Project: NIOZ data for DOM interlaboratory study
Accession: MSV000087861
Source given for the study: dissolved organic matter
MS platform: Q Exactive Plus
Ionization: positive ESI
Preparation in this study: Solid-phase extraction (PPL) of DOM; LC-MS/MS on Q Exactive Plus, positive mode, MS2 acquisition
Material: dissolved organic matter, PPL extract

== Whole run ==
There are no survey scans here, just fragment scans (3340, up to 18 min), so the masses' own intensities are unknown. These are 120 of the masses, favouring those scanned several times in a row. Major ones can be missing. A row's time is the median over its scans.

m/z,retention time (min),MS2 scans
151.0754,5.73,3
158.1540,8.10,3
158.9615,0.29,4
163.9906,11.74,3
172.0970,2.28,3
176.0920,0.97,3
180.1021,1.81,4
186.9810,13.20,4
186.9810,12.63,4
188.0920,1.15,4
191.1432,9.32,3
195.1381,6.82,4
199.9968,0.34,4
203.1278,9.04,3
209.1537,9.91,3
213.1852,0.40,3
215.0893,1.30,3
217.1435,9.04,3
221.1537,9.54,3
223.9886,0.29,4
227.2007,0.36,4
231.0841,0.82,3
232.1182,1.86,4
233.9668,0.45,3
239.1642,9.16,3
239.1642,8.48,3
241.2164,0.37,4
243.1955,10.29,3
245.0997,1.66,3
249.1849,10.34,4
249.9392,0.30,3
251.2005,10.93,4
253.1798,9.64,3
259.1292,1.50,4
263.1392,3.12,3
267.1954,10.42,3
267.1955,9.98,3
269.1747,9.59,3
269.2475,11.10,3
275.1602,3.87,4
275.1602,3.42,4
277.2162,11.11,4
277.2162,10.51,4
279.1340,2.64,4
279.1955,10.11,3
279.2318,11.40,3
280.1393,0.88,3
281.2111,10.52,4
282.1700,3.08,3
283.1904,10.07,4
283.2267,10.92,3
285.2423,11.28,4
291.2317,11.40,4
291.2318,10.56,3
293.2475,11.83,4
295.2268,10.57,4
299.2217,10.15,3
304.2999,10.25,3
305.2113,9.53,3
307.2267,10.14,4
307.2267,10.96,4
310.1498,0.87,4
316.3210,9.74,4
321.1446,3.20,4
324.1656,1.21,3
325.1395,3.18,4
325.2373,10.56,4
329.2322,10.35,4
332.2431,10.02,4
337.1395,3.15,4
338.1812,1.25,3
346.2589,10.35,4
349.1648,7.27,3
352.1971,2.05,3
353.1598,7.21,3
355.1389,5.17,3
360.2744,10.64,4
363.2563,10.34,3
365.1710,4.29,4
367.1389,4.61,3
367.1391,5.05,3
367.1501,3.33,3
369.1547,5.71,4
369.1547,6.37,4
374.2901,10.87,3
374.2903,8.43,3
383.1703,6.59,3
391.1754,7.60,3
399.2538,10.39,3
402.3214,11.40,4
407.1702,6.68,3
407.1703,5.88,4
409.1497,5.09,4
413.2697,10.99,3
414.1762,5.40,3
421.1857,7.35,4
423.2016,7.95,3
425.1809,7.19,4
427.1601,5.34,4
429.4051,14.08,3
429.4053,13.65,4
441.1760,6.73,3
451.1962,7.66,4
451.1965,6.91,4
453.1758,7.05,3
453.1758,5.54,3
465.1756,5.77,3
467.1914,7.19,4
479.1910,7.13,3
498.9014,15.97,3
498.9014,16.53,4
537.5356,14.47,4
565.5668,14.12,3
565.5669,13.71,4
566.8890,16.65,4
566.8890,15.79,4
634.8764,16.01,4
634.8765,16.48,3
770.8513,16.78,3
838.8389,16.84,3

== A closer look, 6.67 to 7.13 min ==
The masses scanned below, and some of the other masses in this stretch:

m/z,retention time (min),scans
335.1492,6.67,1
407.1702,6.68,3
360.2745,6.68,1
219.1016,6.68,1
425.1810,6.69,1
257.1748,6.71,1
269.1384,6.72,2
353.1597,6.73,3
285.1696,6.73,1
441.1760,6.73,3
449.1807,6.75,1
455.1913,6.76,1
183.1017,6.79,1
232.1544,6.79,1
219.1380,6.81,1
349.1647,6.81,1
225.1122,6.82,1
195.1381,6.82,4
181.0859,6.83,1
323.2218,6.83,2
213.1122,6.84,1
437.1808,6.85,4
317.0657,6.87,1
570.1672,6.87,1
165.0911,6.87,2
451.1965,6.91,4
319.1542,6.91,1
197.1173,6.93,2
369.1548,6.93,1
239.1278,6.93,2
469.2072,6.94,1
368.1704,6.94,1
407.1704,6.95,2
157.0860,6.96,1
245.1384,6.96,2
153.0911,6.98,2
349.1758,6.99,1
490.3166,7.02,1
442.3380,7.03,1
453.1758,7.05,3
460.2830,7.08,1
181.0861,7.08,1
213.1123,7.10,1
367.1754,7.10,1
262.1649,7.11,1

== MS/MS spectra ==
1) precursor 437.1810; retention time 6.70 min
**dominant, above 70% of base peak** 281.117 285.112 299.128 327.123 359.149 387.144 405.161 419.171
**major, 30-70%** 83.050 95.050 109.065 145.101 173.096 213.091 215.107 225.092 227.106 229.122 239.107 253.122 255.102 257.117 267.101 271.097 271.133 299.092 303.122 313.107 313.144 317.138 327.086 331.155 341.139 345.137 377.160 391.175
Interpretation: The ion is C22H29O9+. Confidence 0.99.
Peak formulas, by exact mass:
83.050 C5H7O+
95.050 C6H7O+
109.065 C7H9O+
145.101 C11H13+
173.096 C12H13O+
213.091 C14H13O2+
215.107 C14H15O2+
225.092 C15H13O2+
229.122 C15H17O2+
239.107 C16H15O2+ (C6H14O7 lost)
255.102 C16H15O3+ (C6H14O6 lost)
271.097 C16H15O4+ (C6H14O5 lost)
285.112 C17H17O4+ (C5H12O5 lost)
299.128 C18H19O4+ (C4H10O5 lost)
313.144 C19H21O4+ (C3H8O5 lost)
327.123 C19H19O5+
331.155 C19H23O5+ (C3H6O4 lost)
341.139 C20H21O5+
359.149 C20H23O6+ (C2H6O3 lost)
377.160 C20H25O7+ (C2H4O2 lost)
387.144 C21H23O7+
391.175 C21H27O7+ (CH2O2 lost)
419.171 C22H27O8+ (H2O lost)

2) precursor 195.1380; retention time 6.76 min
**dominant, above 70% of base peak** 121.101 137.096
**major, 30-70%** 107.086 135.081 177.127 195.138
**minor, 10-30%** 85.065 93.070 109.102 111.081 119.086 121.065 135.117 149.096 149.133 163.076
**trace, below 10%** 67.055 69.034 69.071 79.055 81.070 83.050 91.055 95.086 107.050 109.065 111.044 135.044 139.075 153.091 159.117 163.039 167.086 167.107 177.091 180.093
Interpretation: The ion is C12H19O2+. Confidence 1.00.
Peak formulas, by exact mass:
67.055 C5H7+ (C7H12O2 lost)
69.034 C4H5O+ (C8H14O lost)
69.071 C5H9+ (C7H10O2 lost)
79.055 C6H7+ (C6H12O2 lost)
81.070 C6H9+ (C6H10O2 lost)
83.050 C5H7O+ (C7H12O lost)
85.065 C5H9O+ (C7H10O lost)
91.055 C7H7+ (C5H12O2 lost)
93.070 C7H9+ (C5H10O2 lost)
95.086 C7H11+ (C5H8O2 lost)
107.050 C7H7O+ (C5H12O lost)
107.086 C8H11+ (C4H8O2 lost)
109.065 C7H9O+ (C5H10O lost)
109.102 C8H13+ (C4H6O2 lost)
111.044 C6H7O2+ (C6H12 lost)
111.081 C7H11O+ (C5H8O lost)
119.086 C9H11+ (C3H8O2 lost)
121.065 C8H9O+ (C4H10O lost)
121.101 C9H13+ (C3H6O2 lost)
135.081 C9H11O+ (C3H8O lost)
135.117 C10H15+ (C2H4O2 lost)
137.096 C9H13O+ (C3H6O lost)
139.075 C8H11O2+ (C4H8 lost)
149.096 C10H13O+ (C2H6O lost)
149.133 C11H17+ (CH2O2 lost)
153.091 C9H13O2+ (C3H6 lost)
159.117 C12H15+ (2 H2O lost)
167.107 C10H15O2+ (C2H4 lost)
177.127 C12H17O+ (H2O lost)
195.138 C12H19O2+ (precursor)

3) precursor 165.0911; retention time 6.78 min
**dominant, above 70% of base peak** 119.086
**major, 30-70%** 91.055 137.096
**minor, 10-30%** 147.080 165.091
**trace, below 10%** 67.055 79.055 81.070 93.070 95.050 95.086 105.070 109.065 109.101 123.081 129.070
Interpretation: The ion is C10H13O2+. Confidence 1.00.
Peak formulas, by exact mass:
67.055 C5H7+ (C5H6O2 lost)
91.055 C7H7+ (C3H6O2 lost)
93.070 C7H9+ (C3H4O2 lost)
105.070 C8H9+ (C2H4O2 lost)
109.101 C8H13+ (C2O2 lost)
119.086 C9H11+ (CH2O2 lost)
123.081 C8H11O+ (C2H2O lost)
137.096 C9H13O+ (CO lost)
147.080 C10H11O+ (H2O lost)
165.091 C10H13O2+ (precursor)

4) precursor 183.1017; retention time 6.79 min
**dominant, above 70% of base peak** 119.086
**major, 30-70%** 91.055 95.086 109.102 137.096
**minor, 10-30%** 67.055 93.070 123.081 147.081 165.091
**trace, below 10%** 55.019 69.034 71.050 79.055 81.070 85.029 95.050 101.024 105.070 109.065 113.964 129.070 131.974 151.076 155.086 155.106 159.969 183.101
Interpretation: Likely formula C10H14O3 ([M+H]+, ion C10H15O3+). Confidence 0.82.
Peak formulas, by exact mass:
55.019 C3H3O+ (C7H12O2 lost)
67.055 C5H7+ (C5H8O3 lost)
81.070 C6H9+ (C4H6O3 lost)
91.055 C7H7+ (C3H8O3 lost)
93.070 C7H9+ (C3H6O3 lost)
95.086 C7H11+ (C3H4O3 lost)
101.024 C4H5O3+ (C6H10 lost)
105.070 C8H9+ (C2H6O3 lost)
109.065 C7H9O+ (C3H6O2 lost)
109.102 C8H13+ (C2H2O3 lost)
119.086 C9H11+ (CH2O2 + H2O lost)
123.081 C8H11O+ (C2H4O2 lost)
137.096 C9H13O+ (CH2O2 lost)
147.081 C10H11O+ (2 H2O lost)
151.076 C9H11O2+ (CH4O lost)
165.091 C10H13O2+ (H2O lost)
183.101 C10H15O3+ (precursor)

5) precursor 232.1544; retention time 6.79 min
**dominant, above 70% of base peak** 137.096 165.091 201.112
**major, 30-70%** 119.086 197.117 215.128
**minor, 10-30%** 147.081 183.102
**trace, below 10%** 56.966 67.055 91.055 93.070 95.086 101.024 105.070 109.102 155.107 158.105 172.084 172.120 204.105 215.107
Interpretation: The ion is C11H22NO4+. Confidence 1.00.
Peak formulas, by exact mass:
91.055 C7H7+
95.086 C7H11+ (C4H11NO4 lost)
101.024 C4H5O3+ (C7H17NO lost)
109.102 C8H13+ (C3H9NO4 lost)
119.086 C9H11+
137.096 C9H13O+
147.081 C10H11O+
155.107 C9H15O2+ (C2H7NO2 lost)
165.091 C10H13O2+
183.102 C10H15O3+
197.117 C11H17O3+ (H2O + NH3 lost)
201.112 C10H17O4+ (CH5N lost)
215.128 C11H19O4+ (NH3 lost)

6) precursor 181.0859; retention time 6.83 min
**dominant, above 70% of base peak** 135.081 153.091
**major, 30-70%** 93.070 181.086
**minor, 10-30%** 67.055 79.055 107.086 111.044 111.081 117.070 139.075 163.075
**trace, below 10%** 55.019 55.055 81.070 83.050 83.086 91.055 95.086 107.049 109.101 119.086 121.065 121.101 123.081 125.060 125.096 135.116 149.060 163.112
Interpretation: The ion is C10H13O3+. Confidence 1.00.
Peak formulas, by exact mass:
55.019 C3H3O+ (C7H10O2 lost)
67.055 C5H7+ (C5H6O3 lost)
79.055 C6H7+ (C4H6O3 lost)
81.070 C6H9+ (C4H4O3 lost)
91.055 C7H7+ (C3H6O3 lost)
93.070 C7H9+ (C3H4O3 lost)
107.049 C7H7O+ (C3H6O2 lost)
107.086 C8H11+ (C2H2O3 lost)
109.101 C8H13+ (C2O3 lost)
111.044 C6H7O2+ (C4H6O lost)
111.081 C7H11O+ (C3H2O2 lost)
117.070 C9H9+ (CH2O2 + H2O lost)
119.086 C9H11+ (CH2O3 lost)
121.065 C8H9O+ (C2H4O2 lost)
125.060 C7H9O2+ (C3H4O lost)
135.081 C9H11O+ (CH2O2 lost)
139.075 C8H11O2+ (C2H2O lost)
153.091 C9H13O2+ (CO lost)
163.075 C10H11O2+ (H2O lost)
181.086 C10H13O3+ (precursor)

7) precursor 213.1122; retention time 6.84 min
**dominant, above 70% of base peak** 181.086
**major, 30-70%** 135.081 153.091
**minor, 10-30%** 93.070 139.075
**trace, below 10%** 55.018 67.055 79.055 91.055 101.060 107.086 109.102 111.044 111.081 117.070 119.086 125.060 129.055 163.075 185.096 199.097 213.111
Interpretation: The ion is C11H17O4+. Confidence 1.00.
Peak formulas, by exact mass:
93.070 C7H9+ (C4H8O4 lost)
101.060 C5H9O2+ (C6H8O2 lost)
107.086 C8H11+ (C3H6O4 lost)
109.102 C8H13+ (C3H4O4 lost)
111.081 C7H11O+ (C4H6O3 lost)
117.070 C9H9+
129.055 C6H9O3+ (C5H8O lost)
135.081 C9H11O+ (C2H6O3 lost)
139.075 C8H11O2+ (C3H6O2 lost)
153.091 C9H13O2+ (C2H4O2 lost)
163.075 C10H11O2+
181.086 C10H13O3+ (CH4O lost)
199.097 C10H15O4+ (CH2 lost)
213.111 C11H17O4+ (precursor)

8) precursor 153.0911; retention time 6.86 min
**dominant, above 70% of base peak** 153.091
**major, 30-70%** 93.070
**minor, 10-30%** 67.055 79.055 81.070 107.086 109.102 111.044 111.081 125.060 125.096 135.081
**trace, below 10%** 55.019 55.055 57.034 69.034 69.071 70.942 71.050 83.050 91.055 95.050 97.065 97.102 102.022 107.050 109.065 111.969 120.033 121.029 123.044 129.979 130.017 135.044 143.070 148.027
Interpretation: The ion is C9H13O2+. Confidence 1.00.
Peak formulas, by exact mass:
55.019 C3H3O+ (C6H10O lost)
55.055 C4H7+ (C5H6O2 lost)
57.034 C3H5O+ (C6H8O lost)
67.055 C5H7+ (C4H6O2 lost)
69.034 C4H5O+ (C5H8O lost)
69.071 C5H9+ (C4H4O2 lost)
71.050 C4H7O+ (C5H6O lost)
79.055 C6H7+ (C3H6O2 lost)
81.070 C6H9+ (C3H4O2 lost)
83.050 C5H7O+ (C4H6O lost)
91.055 C7H7+ (C2H6O2 lost)
93.070 C7H9+ (C2H4O2 lost)
95.050 C6H7O+ (C3H6O lost)
97.065 C6H9O+ (C3H4O lost)
97.102 C7H13+ (C2O2 lost)
107.050 C7H7O+ (C2H6O lost)
107.086 C8H11+ (CH2O2 lost)
109.065 C7H9O+ (C2H4O lost)
109.102 C8H13+ (CO2 lost)
111.044 C6H7O2+ (C3H6 lost)
111.081 C7H11O+ (C2H2O lost)
123.044 C7H7O2+ (C2H6 lost)
125.060 C7H9O2+ (C2H4 lost)
125.096 C8H13O+ (CO lost)
135.081 C9H11O+ (H2O lost)
153.091 C9H13O2+ (precursor)

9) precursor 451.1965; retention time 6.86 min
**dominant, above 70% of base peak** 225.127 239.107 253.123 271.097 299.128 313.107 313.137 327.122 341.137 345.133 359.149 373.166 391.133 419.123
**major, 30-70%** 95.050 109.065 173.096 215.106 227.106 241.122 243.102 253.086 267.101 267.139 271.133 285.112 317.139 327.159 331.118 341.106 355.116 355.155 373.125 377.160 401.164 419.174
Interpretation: The ion is C23H31O9+. Confidence 0.94.
Peak formulas, by exact mass:
95.050 C6H7O+
109.065 C7H9O+
173.096 C12H13O+
239.107 C16H15O2+
241.122 C16H17O2+
243.102 C15H15O3+
253.123 C17H17O2+ (C6H14O7 lost)
267.139 C18H19O2+ (C5H12O7 lost)
271.097 C16H15O4+ (C7H16O5 lost)
271.133 C17H19O3+ (C6H12O6 lost)
299.128 C18H19O4+ (C5H12O5 lost)
317.139 C18H21O5+ (C5H10O4 lost)
331.118 C18H19O6+ (C5H12O3 lost)
345.133 C19H21O6+ (C4H10O3 lost)
355.155 C21H23O5+
359.149 C20H23O6+ (C3H8O3 lost)
373.166 C21H25O6+ (C2H6O3 lost)
377.160 C20H25O7+ (C3H6O2 lost)

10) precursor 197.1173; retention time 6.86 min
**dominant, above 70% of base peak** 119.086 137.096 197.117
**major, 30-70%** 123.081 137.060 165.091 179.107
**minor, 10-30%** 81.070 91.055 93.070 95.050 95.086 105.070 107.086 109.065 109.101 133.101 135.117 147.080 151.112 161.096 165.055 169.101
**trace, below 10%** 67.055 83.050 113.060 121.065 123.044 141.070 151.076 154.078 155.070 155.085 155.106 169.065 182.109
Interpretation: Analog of Methyl jasmonate (CCC=CCC1C(=O)CCC1CC(=O)OC); mass difference -28.0313, -C2H4. Likely C11H16O3, observed as [M+H]+. The formula is firmer than the structure.
Peak formulas, by exact mass:
67.055 C5H7+ (C6H10O3 lost)
81.070 C6H9+ (C5H8O3 lost)
83.050 C5H7O+ (C6H10O2 lost)
91.055 C7H7+ (C4H10O3 lost)
93.070 C7H9+ (C4H8O3 lost)
95.050 C6H7O+ (C5H10O2 lost)
95.086 C7H11+ (C4H6O3 lost)
105.070 C8H9+ (C3H8O3 lost)
107.086 C8H11+ (C3H6O3 lost)
109.065 C7H9O+ (C4H8O2 lost)
109.101 C8H13+ (C3H4O3 lost)
119.086 C9H11+ (C2H6O3 lost)
121.065 C8H9O+ (C3H8O2 lost)
123.044 C7H7O2+ (C4H10O lost)
123.081 C8H11O+ (C3H6O2 lost)
133.101 C10H13+ (CH2O2 + H2O lost)
137.060 C8H9O2+ (C3H8O lost)
137.096 C9H13O+ (C2H4O2 lost)
147.080 C10H11O+
151.076 C9H11O2+ (C2H6O lost)
151.112 C10H15O+ (CH2O2 lost)
161.096 C11H13O+ (2 H2O lost)
165.091 C10H13O2+ (CH4O lost)
179.107 C11H15O2+ (H2O lost)
197.117 C11H17O3+ (precursor)

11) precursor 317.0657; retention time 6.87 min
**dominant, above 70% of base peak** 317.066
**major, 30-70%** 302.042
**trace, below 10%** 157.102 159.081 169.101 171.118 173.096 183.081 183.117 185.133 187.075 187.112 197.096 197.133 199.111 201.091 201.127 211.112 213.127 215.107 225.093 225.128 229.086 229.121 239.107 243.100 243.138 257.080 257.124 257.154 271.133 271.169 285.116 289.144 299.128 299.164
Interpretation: The ion is C16H13O7+. Confidence 0.99.
Peak formulas, by exact mass:
302.042 C15H10O7+•
317.066 C16H13O7+ (precursor)

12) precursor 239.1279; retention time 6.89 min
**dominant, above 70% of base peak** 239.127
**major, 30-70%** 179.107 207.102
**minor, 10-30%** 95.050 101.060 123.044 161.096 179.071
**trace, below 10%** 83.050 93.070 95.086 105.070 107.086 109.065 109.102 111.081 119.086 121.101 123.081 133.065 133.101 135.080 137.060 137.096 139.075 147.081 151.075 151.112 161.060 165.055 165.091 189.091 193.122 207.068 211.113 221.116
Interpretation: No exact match. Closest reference: Methyl jasmonate, CCC=CCC1C(=O)CCC1CC(=O)OC ([M+H]+ 225.1485), shifted by +13.9793 (+O -H2). Ion C13H19O4+, neutral C13H18O4. Treat the relationship as a lead only.
Peak formulas, by exact mass:
83.050 C5H7O+ (C8H12O3 lost)
93.070 C7H9+ (C6H10O4 lost)
95.050 C6H7O+ (C7H12O3 lost)
95.086 C7H11+ (C6H8O4 lost)
105.070 C8H9+ (C5H10O4 lost)
107.086 C8H11+ (C5H8O4 lost)
109.065 C7H9O+ (C6H10O3 lost)
109.102 C8H13+ (C5H6O4 lost)
111.081 C7H11O+ (C6H8O3 lost)
119.086 C9H11+ (C4H8O4 lost)
121.101 C9H13+ (C4H6O4 lost)
123.044 C7H7O2+ (C6H12O2 lost)
123.081 C8H11O+ (C5H8O3 lost)
133.065 C9H9O+ (C4H10O3 lost)
133.101 C10H13+ (C3H6O4 lost)
135.080 C9H11O+ (C4H8O3 lost)
137.060 C8H9O2+ (C5H10O2 lost)
137.096 C9H13O+ (C4H6O3 lost)
147.081 C10H11O+ (C3H8O3 lost)
151.075 C9H11O2+ (C4H8O2 lost)
151.112 C10H15O+ (C3H4O3 lost)
161.096 C11H13O+ (C2H6O3 lost)
165.055 C9H9O3+ (C4H10O lost)
165.091 C10H13O2+ (C3H6O2 lost)
179.071 C10H11O3+ (C3H8O lost)
179.107 C11H15O2+ (C2H4O2 lost)
189.091 C12H13O2+
193.122 C12H17O2+ (CH2O2 lost)
207.102 C12H15O3+ (CH4O lost)
239.127 C13H19O4+ (precursor)

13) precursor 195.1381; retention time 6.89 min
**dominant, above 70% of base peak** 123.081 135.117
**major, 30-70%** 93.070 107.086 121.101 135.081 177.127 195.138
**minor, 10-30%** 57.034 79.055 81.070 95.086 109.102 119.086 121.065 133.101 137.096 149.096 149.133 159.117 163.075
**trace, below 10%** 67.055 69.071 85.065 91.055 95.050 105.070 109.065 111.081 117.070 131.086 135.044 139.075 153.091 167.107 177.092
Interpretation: The ion is C12H19O2+. Confidence 1.00.
Peak formulas, by exact mass:
57.034 C3H5O+ (C9H14O lost)
67.055 C5H7+ (C7H12O2 lost)
69.071 C5H9+ (C7H10O2 lost)
79.055 C6H7+ (C6H12O2 lost)
81.070 C6H9+ (C6H10O2 lost)
85.065 C5H9O+ (C7H10O lost)
91.055 C7H7+ (C5H12O2 lost)
93.070 C7H9+ (C5H10O2 lost)
95.050 C6H7O+ (C6H12O lost)
95.086 C7H11+ (C5H8O2 lost)
105.070 C8H9+ (C4H10O2 lost)
107.086 C8H11+ (C4H8O2 lost)
109.065 C7H9O+ (C5H10O lost)
109.102 C8H13+ (C4H6O2 lost)
111.081 C7H11O+ (C5H8O lost)
117.070 C9H9+
119.086 C9H11+ (C3H8O2 lost)
121.065 C8H9O+ (C4H10O lost)
121.101 C9H13+ (C3H6O2 lost)
123.081 C8H11O+ (C4H8O lost)
131.086 C10H11+
133.101 C10H13+ (C2H6O2 lost)
135.081 C9H11O+ (C3H8O lost)
135.117 C10H15+ (C2H4O2 lost)
137.096 C9H13O+ (C3H6O lost)
139.075 C8H11O2+ (C4H8 lost)
149.096 C10H13O+ (C2H6O lost)
149.133 C11H17+ (CH2O2 lost)
153.091 C9H13O2+ (C3H6 lost)
159.117 C12H15+ (2 H2O lost)
167.107 C10H15O2+ (C2H4 lost)
177.127 C12H17O+ (H2O lost)
195.138 C12H19O2+ (precursor)

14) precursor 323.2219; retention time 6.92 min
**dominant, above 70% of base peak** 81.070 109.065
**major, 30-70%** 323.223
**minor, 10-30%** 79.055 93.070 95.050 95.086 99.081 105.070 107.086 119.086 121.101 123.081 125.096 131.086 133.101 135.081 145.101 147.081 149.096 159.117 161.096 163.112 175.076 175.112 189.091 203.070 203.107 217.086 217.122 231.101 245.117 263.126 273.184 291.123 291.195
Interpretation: The ion is C19H31O4+. Confidence 0.99.
Peak formulas, by exact mass:
79.055 C6H7+
81.070 C6H9+
93.070 C7H9+
95.050 C6H7O+
95.086 C7H11+
99.081 C6H11O+
105.070 C8H9+
107.086 C8H11+
109.065 C7H9O+
119.086 C9H11+
121.101 C9H13+
123.081 C8H11O+
125.096 C8H13O+ (C11H18O3 lost)
131.086 C10H11+ (C9H20O4 lost)
133.101 C10H13+ (C9H18O4 lost)
135.081 C9H11O+ (C10H20O3 lost)
145.101 C11H13+ (C8H18O4 lost)
147.081 C10H11O+ (C9H20O3 lost)
149.096 C10H13O+ (C9H18O3 lost)
159.117 C12H15+ (C7H16O4 lost)
161.096 C11H13O+ (C8H18O3 lost)
163.112 C11H15O+ (C8H16O3 lost)
175.076 C11H11O2+
175.112 C12H15O+ (C7H16O3 lost)
323.223 C19H31O4+ (precursor)

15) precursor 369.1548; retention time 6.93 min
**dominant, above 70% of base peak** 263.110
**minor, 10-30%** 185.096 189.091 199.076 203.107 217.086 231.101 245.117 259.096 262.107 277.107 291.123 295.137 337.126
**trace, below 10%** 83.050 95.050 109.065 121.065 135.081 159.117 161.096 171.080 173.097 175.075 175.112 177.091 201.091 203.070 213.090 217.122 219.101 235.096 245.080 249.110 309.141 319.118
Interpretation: Likely formula C18H24O8 ([M+H]+, ion C18H25O8+).

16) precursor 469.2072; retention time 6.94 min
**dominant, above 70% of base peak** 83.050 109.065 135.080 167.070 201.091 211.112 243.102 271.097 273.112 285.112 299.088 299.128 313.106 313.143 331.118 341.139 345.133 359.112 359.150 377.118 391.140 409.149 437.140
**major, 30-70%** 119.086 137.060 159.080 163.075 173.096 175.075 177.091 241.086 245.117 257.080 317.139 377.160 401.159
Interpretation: The ion is C23H33O10+. This ion alone may not settle the call. Confidence 0.90.
Peak formulas, by exact mass:
83.050 C5H7O+
109.065 C7H9O+
119.086 C9H11+
135.080 C9H11O+
137.060 C8H9O2+
159.080 C11H11O+
163.075 C10H11O2+
167.070 C9H11O3+
173.096 C12H13O+
175.075 C11H11O2+
177.091 C11H13O2+
201.091 C13H13O2+
211.112 C15H15O+
241.086 C15H13O3+
243.102 C15H15O3+
245.117 C15H17O3+
317.139 C18H21O5+ (C5H12O5 lost)
341.139 C20H21O5+
359.150 C20H23O6+
377.160 C20H25O7+ (C3H8O3 lost)
391.140 C20H23O8+

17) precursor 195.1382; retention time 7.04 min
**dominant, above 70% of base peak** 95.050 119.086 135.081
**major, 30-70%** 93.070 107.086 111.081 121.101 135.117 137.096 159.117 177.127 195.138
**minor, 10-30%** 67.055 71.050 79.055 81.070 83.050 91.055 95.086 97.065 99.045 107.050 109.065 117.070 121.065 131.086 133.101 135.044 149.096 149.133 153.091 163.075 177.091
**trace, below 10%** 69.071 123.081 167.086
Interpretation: The ion is C12H19O2+. Confidence 1.00.
Peak formulas, by exact mass:
67.055 C5H7+ (C7H12O2 lost)
69.071 C5H9+ (C7H10O2 lost)
71.050 C4H7O+ (C8H12O lost)
79.055 C6H7+ (C6H12O2 lost)
81.070 C6H9+ (C6H10O2 lost)
83.050 C5H7O+ (C7H12O lost)
91.055 C7H7+ (C5H12O2 lost)
93.070 C7H9+ (C5H10O2 lost)
95.050 C6H7O+ (C6H12O lost)
95.086 C7H11+ (C5H8O2 lost)
97.065 C6H9O+ (C6H10O lost)
99.045 C5H7O2+ (C7H12 lost)
107.050 C7H7O+ (C5H12O lost)
107.086 C8H11+ (C4H8O2 lost)
109.065 C7H9O+ (C5H10O lost)
111.081 C7H11O+ (C5H8O lost)
117.070 C9H9+
119.086 C9H11+ (C3H8O2 lost)
121.065 C8H9O+ (C4H10O lost)
121.101 C9H13+ (C3H6O2 lost)
123.081 C8H11O+ (C4H8O lost)
131.086 C10H11+
133.101 C10H13+ (C2H6O2 lost)
135.081 C9H11O+ (C3H8O lost)
135.117 C10H15+ (C2H4O2 lost)
137.096 C9H13O+ (C3H6O lost)
149.096 C10H13O+ (C2H6O lost)
149.133 C11H17+ (CH2O2 lost)
153.091 C9H13O2+ (C3H6 lost)
159.117 C12H15+ (2 H2O lost)
177.127 C12H17O+ (H2O lost)
195.138 C12H19O2+ (precursor)

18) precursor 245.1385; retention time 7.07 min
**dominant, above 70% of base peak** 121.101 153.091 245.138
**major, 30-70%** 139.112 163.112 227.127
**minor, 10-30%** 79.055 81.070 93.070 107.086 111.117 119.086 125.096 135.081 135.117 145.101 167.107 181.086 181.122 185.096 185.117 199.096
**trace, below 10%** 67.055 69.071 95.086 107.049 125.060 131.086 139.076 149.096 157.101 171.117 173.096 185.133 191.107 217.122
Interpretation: The ion is C12H21O5+. Confidence 1.00.
Peak formulas, by exact mass:
67.055 C5H7+ (C7H14O5 lost)
69.071 C5H9+ (C7H12O5 lost)
79.055 C6H7+ (C6H14O5 lost)
81.070 C6H9+ (C6H12O5 lost)
93.070 C7H9+ (C5H12O5 lost)
95.086 C7H11+ (C5H10O5 lost)
107.049 C7H7O+
107.086 C8H11+ (C4H10O5 lost)
111.117 C8H15+ (C4H6O5 lost)
119.086 C9H11+
121.101 C9H13+ (C3H8O5 lost)
125.060 C7H9O2+ (C5H12O3 lost)
125.096 C8H13O+ (C4H8O4 lost)
131.086 C10H11+
135.081 C9H11O+
135.117 C10H15+ (C2H6O5 lost)
139.076 C8H11O2+ (C4H10O3 lost)
139.112 C9H15O+ (C3H6O4 lost)
145.101 C11H13+
149.096 C10H13O+
153.091 C9H13O2+ (C3H8O3 lost)
163.112 C11H15O+
167.107 C10H15O2+ (C2H6O3 lost)
173.096 C12H13O+
181.086 C10H13O3+
181.122 C11H17O2+ (CH2O2 + H2O lost)
185.117 C10H17O3+ (C2H4O2 lost)
191.107 C12H15O2+ (3 H2O lost)
199.096 C10H15O4+ (C2H6O lost)
245.138 C12H21O5+ (precursor)

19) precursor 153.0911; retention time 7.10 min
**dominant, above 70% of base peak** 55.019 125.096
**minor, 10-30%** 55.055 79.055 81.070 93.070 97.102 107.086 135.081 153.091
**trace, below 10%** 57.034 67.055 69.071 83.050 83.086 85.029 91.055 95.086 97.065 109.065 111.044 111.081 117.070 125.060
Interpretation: The ion is C9H13O2+. Confidence 1.00.
Peak formulas, by exact mass:
55.019 C3H3O+ (C6H10O lost)
55.055 C4H7+ (C5H6O2 lost)
67.055 C5H7+ (C4H6O2 lost)
69.071 C5H9+ (C4H4O2 lost)
79.055 C6H7+ (C3H6O2 lost)
81.070 C6H9+ (C3H4O2 lost)
85.029 C4H5O2+ (C5H8 lost)
91.055 C7H7+ (C2H6O2 lost)
93.070 C7H9+ (C2H4O2 lost)
97.102 C7H13+ (C2O2 lost)
107.086 C8H11+ (CH2O2 lost)
109.065 C7H9O+ (C2H4O lost)
111.044 C6H7O2+ (C3H6 lost)
125.096 C8H13O+ (CO lost)
135.081 C9H11O+ (H2O lost)
153.091 C9H13O2+ (precursor)

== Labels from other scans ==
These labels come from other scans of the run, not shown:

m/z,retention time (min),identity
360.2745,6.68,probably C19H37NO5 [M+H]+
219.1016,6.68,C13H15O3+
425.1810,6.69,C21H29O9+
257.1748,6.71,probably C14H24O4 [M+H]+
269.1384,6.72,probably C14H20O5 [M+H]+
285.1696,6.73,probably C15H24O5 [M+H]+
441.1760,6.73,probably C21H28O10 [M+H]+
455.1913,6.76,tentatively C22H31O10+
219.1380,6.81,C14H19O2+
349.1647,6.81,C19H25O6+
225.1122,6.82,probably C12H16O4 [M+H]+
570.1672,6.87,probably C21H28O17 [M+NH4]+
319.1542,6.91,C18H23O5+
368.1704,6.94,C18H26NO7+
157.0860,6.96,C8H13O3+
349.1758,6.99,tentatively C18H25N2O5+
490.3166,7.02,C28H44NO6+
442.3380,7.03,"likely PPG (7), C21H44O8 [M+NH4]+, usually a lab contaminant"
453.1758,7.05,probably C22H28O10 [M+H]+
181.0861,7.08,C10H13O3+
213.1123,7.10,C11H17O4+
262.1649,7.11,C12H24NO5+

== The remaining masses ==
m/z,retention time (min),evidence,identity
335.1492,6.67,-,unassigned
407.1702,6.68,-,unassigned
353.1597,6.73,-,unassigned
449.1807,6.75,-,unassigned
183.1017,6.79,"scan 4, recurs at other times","probably C10H14O3 [M+H]+ (perhaps background, or a peak's tail)"
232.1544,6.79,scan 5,C11H22NO4+
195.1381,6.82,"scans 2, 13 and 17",C12H19O2+
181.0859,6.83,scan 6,C10H13O3+
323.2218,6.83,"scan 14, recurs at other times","C19H31O4+ (perhaps background, or a peak's tail)"
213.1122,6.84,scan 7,C11H17O4+
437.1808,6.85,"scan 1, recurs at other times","C22H29O9+ (perhaps background, or a peak's tail)"
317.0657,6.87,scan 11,C16H13O7+
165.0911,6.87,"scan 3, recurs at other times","C10H13O2+ (perhaps background, or a peak's tail)"
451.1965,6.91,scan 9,C23H31O9+
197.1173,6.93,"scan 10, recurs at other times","probably C11H16O3 [M+H]+ (perhaps background, or a peak's tail)"
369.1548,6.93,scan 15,probably C18H24O8 [M+H]+
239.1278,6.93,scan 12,probably C13H18O4 [M+H]+
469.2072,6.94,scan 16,probably C23H33O10+
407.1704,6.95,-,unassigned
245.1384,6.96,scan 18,C12H21O5+
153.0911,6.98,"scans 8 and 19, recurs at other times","C9H13O2+ (perhaps background, or a peak's tail)"
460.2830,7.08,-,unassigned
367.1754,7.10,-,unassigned